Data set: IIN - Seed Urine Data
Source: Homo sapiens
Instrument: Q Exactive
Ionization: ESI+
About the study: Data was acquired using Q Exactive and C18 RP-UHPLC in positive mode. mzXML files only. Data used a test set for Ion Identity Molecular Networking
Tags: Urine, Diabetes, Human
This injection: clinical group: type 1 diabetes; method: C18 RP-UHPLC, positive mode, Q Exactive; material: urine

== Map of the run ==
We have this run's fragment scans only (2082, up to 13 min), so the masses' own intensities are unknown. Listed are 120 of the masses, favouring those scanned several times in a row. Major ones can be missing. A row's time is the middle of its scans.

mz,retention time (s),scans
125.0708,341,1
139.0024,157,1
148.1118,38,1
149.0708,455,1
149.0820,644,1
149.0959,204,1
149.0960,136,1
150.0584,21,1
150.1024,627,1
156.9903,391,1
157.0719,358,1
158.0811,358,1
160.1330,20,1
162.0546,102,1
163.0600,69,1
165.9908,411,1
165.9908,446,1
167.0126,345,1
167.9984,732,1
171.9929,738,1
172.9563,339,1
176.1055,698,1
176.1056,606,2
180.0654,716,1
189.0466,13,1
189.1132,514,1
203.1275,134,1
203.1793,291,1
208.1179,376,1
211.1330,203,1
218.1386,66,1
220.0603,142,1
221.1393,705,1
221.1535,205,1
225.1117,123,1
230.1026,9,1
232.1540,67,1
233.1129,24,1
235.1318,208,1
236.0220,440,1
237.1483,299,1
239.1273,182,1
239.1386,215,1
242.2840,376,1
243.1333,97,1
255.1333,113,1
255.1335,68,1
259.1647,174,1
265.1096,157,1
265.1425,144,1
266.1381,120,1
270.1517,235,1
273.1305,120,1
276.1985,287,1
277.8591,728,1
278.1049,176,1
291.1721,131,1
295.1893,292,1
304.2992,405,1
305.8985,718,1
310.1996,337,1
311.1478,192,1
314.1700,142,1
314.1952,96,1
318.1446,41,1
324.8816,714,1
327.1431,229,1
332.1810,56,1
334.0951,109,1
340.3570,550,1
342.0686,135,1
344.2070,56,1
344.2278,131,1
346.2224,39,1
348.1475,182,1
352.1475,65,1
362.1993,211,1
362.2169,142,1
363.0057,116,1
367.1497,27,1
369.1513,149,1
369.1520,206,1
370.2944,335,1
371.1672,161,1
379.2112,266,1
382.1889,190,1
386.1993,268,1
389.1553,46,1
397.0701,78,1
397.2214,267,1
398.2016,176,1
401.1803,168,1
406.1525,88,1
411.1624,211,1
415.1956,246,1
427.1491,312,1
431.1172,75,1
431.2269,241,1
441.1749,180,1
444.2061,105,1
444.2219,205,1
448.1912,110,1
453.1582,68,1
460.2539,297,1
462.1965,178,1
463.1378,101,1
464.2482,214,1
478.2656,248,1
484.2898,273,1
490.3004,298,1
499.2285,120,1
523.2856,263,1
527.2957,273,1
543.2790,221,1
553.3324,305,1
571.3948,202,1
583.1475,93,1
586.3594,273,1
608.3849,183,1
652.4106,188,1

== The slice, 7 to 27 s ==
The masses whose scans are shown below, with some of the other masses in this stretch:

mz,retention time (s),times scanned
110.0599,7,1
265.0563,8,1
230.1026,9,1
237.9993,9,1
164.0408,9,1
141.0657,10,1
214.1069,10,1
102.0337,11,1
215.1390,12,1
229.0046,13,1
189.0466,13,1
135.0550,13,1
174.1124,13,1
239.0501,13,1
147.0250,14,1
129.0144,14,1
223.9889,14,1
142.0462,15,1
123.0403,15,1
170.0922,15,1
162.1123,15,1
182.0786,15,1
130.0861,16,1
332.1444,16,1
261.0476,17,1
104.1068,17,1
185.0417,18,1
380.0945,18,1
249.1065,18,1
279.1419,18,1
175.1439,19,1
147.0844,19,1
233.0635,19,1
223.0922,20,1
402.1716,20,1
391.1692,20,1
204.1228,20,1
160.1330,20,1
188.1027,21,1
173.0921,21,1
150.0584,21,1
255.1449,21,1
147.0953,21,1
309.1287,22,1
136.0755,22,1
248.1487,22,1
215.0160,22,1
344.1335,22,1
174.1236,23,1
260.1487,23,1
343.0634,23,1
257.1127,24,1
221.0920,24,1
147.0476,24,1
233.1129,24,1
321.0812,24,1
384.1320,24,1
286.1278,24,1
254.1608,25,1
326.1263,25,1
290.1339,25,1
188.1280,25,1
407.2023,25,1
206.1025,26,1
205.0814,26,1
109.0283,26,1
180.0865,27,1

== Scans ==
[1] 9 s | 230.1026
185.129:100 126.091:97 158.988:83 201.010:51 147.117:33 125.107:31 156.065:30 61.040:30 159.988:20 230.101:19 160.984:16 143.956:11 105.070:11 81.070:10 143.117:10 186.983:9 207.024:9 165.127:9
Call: Fragments with one fitting formula: 156.065 C7H10NO3+, 126.091 C7H12NO+, 125.107 C7H13N2+, 81.070 C6H9+. Formula: undetermined. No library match.

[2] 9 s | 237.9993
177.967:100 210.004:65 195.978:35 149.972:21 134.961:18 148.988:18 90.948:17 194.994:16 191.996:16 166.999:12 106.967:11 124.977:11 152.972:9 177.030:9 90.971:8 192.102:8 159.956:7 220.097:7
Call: Likely inorganic or metal-containing ion. (p = 0.80)

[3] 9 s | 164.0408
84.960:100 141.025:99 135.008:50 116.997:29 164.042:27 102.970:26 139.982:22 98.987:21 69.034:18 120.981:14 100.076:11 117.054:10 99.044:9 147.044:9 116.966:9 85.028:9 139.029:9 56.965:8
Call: Fragments with one fitting formula: 99.044 C5H7O2+. Formula: undetermined. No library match.

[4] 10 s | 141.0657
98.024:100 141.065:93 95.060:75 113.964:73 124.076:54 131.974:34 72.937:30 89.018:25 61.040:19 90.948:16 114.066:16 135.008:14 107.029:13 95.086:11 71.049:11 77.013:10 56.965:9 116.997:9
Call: C6H9N2O2+; most likely C6H8N2O2 as [M+H]+. No structure assigned.

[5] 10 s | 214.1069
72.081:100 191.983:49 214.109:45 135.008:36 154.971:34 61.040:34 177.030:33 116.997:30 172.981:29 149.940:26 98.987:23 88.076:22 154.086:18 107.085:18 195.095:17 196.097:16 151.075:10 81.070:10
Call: Best ion formula, uncertain: C10H16NO4+.

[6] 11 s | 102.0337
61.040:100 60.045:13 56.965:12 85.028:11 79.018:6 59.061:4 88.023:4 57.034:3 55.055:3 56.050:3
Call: Formula: undetermined. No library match.

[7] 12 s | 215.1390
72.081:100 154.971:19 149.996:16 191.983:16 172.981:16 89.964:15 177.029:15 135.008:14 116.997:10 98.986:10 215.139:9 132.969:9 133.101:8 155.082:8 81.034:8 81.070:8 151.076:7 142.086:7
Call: Best ion formula, uncertain: C10H19N2O3+. This scan alone may not settle the call. Much of the strong signal is not assigned to this ion.

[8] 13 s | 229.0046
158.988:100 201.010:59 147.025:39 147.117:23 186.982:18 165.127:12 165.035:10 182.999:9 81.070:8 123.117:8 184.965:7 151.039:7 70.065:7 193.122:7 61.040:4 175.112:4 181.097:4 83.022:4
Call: Mass differences fit CO to 201.010. Formula: undetermined. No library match.

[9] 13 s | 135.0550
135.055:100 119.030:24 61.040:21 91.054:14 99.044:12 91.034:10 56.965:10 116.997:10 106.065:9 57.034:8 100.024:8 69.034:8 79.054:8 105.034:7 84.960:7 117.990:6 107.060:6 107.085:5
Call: Best ion formula, uncertain: C7H7N2O+.

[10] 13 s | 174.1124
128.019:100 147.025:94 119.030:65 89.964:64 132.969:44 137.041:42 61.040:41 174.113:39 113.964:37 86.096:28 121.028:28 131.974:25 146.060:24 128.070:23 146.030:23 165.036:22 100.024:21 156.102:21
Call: Composition C8H16NO3+; not identified further. Much of the strong signal is not assigned to this ion.

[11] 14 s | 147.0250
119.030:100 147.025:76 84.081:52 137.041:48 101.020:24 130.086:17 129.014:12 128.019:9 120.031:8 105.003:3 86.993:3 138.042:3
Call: Likely magnesium adduct ion: MgC2H7N2O4+. (p = 0.55)

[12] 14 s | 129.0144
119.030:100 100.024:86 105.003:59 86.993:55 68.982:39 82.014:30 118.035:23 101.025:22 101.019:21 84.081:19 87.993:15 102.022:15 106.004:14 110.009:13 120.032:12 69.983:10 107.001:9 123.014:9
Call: Likely magnesium adduct ion: MgC2H5N2O3+. (p = 0.80)

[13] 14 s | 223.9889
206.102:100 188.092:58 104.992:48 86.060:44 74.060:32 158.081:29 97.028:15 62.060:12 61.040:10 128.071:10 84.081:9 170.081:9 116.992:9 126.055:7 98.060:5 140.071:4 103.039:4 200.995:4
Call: Formula: undetermined. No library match.

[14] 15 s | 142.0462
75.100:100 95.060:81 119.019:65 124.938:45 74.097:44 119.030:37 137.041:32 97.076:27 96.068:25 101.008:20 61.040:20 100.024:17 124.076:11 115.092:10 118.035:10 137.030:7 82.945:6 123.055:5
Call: Formula: undetermined. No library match.

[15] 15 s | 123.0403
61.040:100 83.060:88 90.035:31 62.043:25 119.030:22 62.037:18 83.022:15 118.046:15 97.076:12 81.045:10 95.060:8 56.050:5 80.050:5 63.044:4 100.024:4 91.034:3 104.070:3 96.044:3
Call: Likely magnesium adduct ion: MgC4H7N2O+. This scan alone may not settle the call. (p = 0.87)

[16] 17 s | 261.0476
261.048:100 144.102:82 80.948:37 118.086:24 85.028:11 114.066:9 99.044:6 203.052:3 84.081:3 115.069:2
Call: Best ion formula, uncertain: C7H14KN2O6+. This ion alone may not settle the call.

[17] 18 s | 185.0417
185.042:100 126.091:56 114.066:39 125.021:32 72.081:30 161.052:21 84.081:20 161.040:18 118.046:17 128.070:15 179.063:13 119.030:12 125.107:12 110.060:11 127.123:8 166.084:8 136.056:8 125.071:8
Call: Mass differences fit C2H4O2 to 125.021. Fragments with one fitting formula: 114.066 C4H8N3O+. Formula: undetermined. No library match.

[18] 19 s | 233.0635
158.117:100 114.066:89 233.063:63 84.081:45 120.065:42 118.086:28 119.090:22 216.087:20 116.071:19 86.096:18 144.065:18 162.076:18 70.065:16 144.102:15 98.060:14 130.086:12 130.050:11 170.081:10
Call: Fragments with one fitting formula: 130.050 C5H8NO3+, 114.066 C4H8N3O+, 98.060 C5H8NO+, 70.065 C4H8N+. Formula: undetermined. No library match.

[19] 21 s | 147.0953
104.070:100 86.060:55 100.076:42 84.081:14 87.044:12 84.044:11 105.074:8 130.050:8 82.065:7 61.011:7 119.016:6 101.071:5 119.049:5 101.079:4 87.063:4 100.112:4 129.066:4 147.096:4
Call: C5H12N3O2+; most likely C5H11N3O2 as [M+H]+. No structure assigned. What was isolated is the M+1 isotope of that ion. (p = 0.92)

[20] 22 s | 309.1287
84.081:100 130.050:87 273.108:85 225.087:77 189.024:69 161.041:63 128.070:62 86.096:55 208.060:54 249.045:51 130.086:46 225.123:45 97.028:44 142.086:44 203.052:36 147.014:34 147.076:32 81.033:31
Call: Best ion formula, uncertain: C11H21N2O8+. (p = 0.68).
Peak formulas, by exact mass:
- 273.108: C11H17N2O6+ loss of 2 H2O
- 225.087: C10H13N2O4+
- 208.060: C10H10NO4+
- 203.052: C3H11N2O8+ loss of C8H10
- 147.076: C5H11N2O3+ loss of C6H10O5
- 142.086: C7H12NO2+ loss of C4H9NO6
- 130.086: C6H12NO2+ loss of C5H9NO6
- 130.050: C5H8NO3+ loss of C6H13NO5
- 128.070: C6H10NO2+ loss of C5H11NO6
- 97.028: C5H5O2+
- 86.096: C5H12N+
- 84.081: C5H10N+
- 81.033: C5H5O+

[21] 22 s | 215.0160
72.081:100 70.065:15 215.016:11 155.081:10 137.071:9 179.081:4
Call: Formula: undetermined. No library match.

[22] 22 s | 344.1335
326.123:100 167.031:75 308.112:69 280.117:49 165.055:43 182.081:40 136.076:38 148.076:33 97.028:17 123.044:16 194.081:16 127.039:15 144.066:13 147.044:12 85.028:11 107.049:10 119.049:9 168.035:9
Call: C15H22NO8+; most likely C15H21NO8 as [M+H]+. No structure assigned. (p = 0.93). Likely class: Carboxylic acids and derivatives.
Structure candidates for C15H21NO8 [M+H]+, most likely first:
- N-(1-deoxy-fructopyranos-1-yl)-tyrosine betaine, O=C(O)C(Cc1ccc(O)cc1)NCC1(O)OCC(O)C(O)C1O, p=0.15
- N-Fructosyl tyrosine, O=C(O)C(Cc1ccc(O)cc1)NCC1(O)OC(CO)C(O)C1O, p=0.11
- O=C(O)C(Cc1ccc(O)cc1)NCC(=O)C(O)C(O)C(O)CO, p=0.03
- something else, p=0.71
Peak formulas, by exact mass:
- 326.123: C15H20NO7+ loss of H2O
- 308.112: C15H18NO6+ loss of 2 H2O
- 280.117: C14H18NO5+ loss of CH2O2 + H2O
- 194.081: C10H12NO3+ loss of C5H10O5
- 182.081: C9H12NO3+ loss of C6H10O5
- 165.055: C9H9O3+ loss of C6H13NO5
- 148.076: C9H10NO+ loss of C6H12O7
- 147.044: C9H7O2+ loss of C6H15NO6
- 144.066: C6H10NO3+
- 136.076: C8H10NO+
- 127.039: C6H7O3+
- 123.044: C7H7O2+
- 119.049: C8H7O+
- 107.049: C7H7O+
- 97.028: C5H5O2+
- 85.028: C4H5O2+

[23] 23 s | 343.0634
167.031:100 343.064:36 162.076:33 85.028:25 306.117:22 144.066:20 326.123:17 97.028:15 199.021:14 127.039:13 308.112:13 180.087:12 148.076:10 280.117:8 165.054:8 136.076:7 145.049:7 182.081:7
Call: C12H16NaO10+; most likely C12H16O10 as [M+Na]+. No structure assigned. (p = 0.78).
Peak formulas, by exact mass:
- 343.064: precursor
- 199.021: C6H8NaO6+ loss of C6H8O4
- 167.031: C6H8NaO4+ loss of C6H8O6
- 165.054: C9H9O3+ loss of C3H7NaO7
- 145.049: C6H9O4+ loss of C6H7NaO6
- 127.039: C6H7O3+
- 97.028: C5H5O2+
- 85.028: C4H5O2+

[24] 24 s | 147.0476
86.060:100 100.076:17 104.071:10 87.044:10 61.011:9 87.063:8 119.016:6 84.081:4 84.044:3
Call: Best ion formula, uncertain: C6H11O2S+. This ion alone may not settle the call. Much of the strong signal is not assigned to this ion.

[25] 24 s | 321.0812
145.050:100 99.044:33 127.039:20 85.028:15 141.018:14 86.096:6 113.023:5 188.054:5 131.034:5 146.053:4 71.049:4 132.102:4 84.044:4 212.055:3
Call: Elutes with scan 23, and together they fit one molecule, C12H16O10, as [M+Na]+ there and [M+H]+ here. That would make the ion C12H17O10+.
Peak formulas, by exact mass:
- 145.050: C6H9O4+ loss of C6H8O6
- 141.018: C6H5O4+ loss of C6H12O6
- 131.034: C5H7O4+ loss of C7H10O6
- 127.039: C6H7O3+ loss of C6H10O7
- 113.023: C5H5O3+
- 99.044: C5H7O2+
- 85.028: C4H5O2+

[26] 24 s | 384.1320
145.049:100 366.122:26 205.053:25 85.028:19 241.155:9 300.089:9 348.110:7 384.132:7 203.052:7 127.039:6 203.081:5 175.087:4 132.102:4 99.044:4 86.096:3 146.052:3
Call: Mass differences fit H2O to 366.122. Fragments with one fitting formula: 145.049 C6H9O4+, 127.039 C6H7O3+, 85.028 C4H5O2+. Tentative formulas, best first: C17H23ClN3O5+ 0.41. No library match.

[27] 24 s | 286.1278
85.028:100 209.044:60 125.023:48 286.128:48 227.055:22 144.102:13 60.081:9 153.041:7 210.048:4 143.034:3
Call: [M+H]+ of C13H19NO6; best candidate, uncertain: 5-hydroxymethyl-2-furoylcarnitine, C[N+](C)(C)CC(CC(=O)[O-])OC(=O)c1ccc(CO)o1. (p = 0.52).
Structure candidates for C13H19NO6 [M+H]+, most likely first:
- 5-hydroxymethyl-2-furoylcarnitine, C[N+](C)(C)CC(CC(=O)[O-])OC(=O)c1ccc(CO)o1, p=0.52
- C=C(C(=C)C(=O)OC(CC(=O)[O-])C[N+](C)(C)C)C(=O)O, p=0.06
- something else, p=0.42
Peak formulas, by exact mass:
- 286.128: precursor
- 227.055: C10H11O6+ loss of C3H9N
- 209.044: C10H9O5+
- 144.102: C7H14NO2+ loss of C6H6O4
- 125.023: C6H5O3+ loss of C7H15NO3
- 85.028: C4H5O2+
- 60.081: C3H10N+

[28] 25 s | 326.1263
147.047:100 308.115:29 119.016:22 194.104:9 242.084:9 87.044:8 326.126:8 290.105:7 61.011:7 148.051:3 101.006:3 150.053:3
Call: C12H24NO7S+; most likely C12H23NO7S as [M+H]+. No structure assigned. (p = 0.86).
Peak formulas, by exact mass:
- 326.126: precursor
- 308.115: C12H22NO6S+ loss of H2O
- 290.105: C12H20NO5S+ loss of 2 H2O
- 242.084: C11H16NO3S+
- 147.047: C6H11O2S+ loss of C6H13NO5
- 119.016: C4H7O2S+
- 87.044: C4H7O2+
- 61.011: C2H5S+

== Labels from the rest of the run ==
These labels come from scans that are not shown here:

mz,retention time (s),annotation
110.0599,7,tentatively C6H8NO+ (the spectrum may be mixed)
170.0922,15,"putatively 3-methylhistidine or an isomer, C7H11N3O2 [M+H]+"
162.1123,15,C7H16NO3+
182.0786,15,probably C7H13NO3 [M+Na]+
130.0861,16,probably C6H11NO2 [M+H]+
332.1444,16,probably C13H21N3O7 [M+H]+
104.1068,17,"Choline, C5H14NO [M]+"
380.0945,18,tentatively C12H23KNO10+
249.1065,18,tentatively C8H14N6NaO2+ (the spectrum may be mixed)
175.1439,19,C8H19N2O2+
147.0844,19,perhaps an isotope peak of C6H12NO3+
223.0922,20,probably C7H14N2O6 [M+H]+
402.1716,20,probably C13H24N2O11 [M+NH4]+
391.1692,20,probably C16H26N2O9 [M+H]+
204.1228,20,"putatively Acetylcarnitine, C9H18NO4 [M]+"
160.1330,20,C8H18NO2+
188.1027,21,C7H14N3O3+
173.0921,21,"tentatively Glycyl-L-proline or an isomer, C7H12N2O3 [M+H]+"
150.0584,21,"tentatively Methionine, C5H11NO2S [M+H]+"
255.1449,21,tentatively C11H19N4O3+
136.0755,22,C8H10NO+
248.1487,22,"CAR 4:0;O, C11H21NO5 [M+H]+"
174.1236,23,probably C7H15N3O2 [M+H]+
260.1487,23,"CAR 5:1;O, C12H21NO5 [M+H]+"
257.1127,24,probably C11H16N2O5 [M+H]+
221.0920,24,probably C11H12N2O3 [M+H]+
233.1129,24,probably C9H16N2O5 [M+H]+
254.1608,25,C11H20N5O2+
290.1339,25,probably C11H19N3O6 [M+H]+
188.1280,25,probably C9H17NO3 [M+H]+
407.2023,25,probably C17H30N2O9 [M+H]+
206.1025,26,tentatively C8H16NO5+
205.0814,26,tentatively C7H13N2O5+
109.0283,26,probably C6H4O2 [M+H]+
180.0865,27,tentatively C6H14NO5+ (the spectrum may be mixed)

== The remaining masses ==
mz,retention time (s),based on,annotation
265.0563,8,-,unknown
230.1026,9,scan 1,unknown
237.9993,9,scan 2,probably an inorganic or metal-containing ion
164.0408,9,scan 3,unknown
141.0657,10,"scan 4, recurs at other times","probably C6H8N2O2 [M+H]+ (perhaps background, or a peak's tail)"
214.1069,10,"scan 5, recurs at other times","tentatively C10H16NO4+ (perhaps background, or a peak's tail)"
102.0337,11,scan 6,unknown
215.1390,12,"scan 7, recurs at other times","tentatively C10H19N2O3+ (the spectrum may be mixed) (perhaps background, or a peak's tail)"
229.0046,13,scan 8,unknown
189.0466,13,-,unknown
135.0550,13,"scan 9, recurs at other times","tentatively C7H7N2O+ (perhaps background, or a peak's tail)"
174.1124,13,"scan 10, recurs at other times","probably C8H16NO3+ (the spectrum may be mixed) (perhaps background, or a peak's tail)"
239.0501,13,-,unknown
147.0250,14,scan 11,probably a magnesium adduct ion
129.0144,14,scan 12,probably a magnesium adduct ion
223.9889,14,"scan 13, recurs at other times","unknown (perhaps background, or a peak's tail)"
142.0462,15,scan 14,unknown
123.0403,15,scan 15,probably a magnesium adduct ion
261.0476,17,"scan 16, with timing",probably [M+K]+ of the molecule that gives 223.0922 (C7H14N2O6)
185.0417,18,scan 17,unknown
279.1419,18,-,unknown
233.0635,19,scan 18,unknown
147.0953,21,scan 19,perhaps an isotope peak of C5H12N3O2+
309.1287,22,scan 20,tentatively C11H21N2O8+
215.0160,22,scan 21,unknown
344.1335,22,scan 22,probably C15H21NO8 [M+H]+
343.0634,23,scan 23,probably C12H16O10 [M+Na]+
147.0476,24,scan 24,tentatively C6H11O2S+ (the spectrum may be mixed)
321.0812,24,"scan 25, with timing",probably [M+H]+ of the molecule that gives 343.0634 (C12H16O10)
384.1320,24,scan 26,unknown
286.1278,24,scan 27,"tentatively 5-hydroxymethyl-2-furoylcarnitine, C13H19NO6 [M+H]+"
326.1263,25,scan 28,probably C12H23NO7S [M+H]+

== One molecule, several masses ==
- At 20 s, 2 masses probably come from one molecule, C7H14N2O6: 223.0922 [M+H]+ and 261.0476 [M+K]+.
- At 23 s, 2 masses probably come from one molecule, C12H16O10: 343.0634 [M+Na]+ and 321.0812 [M+H]+.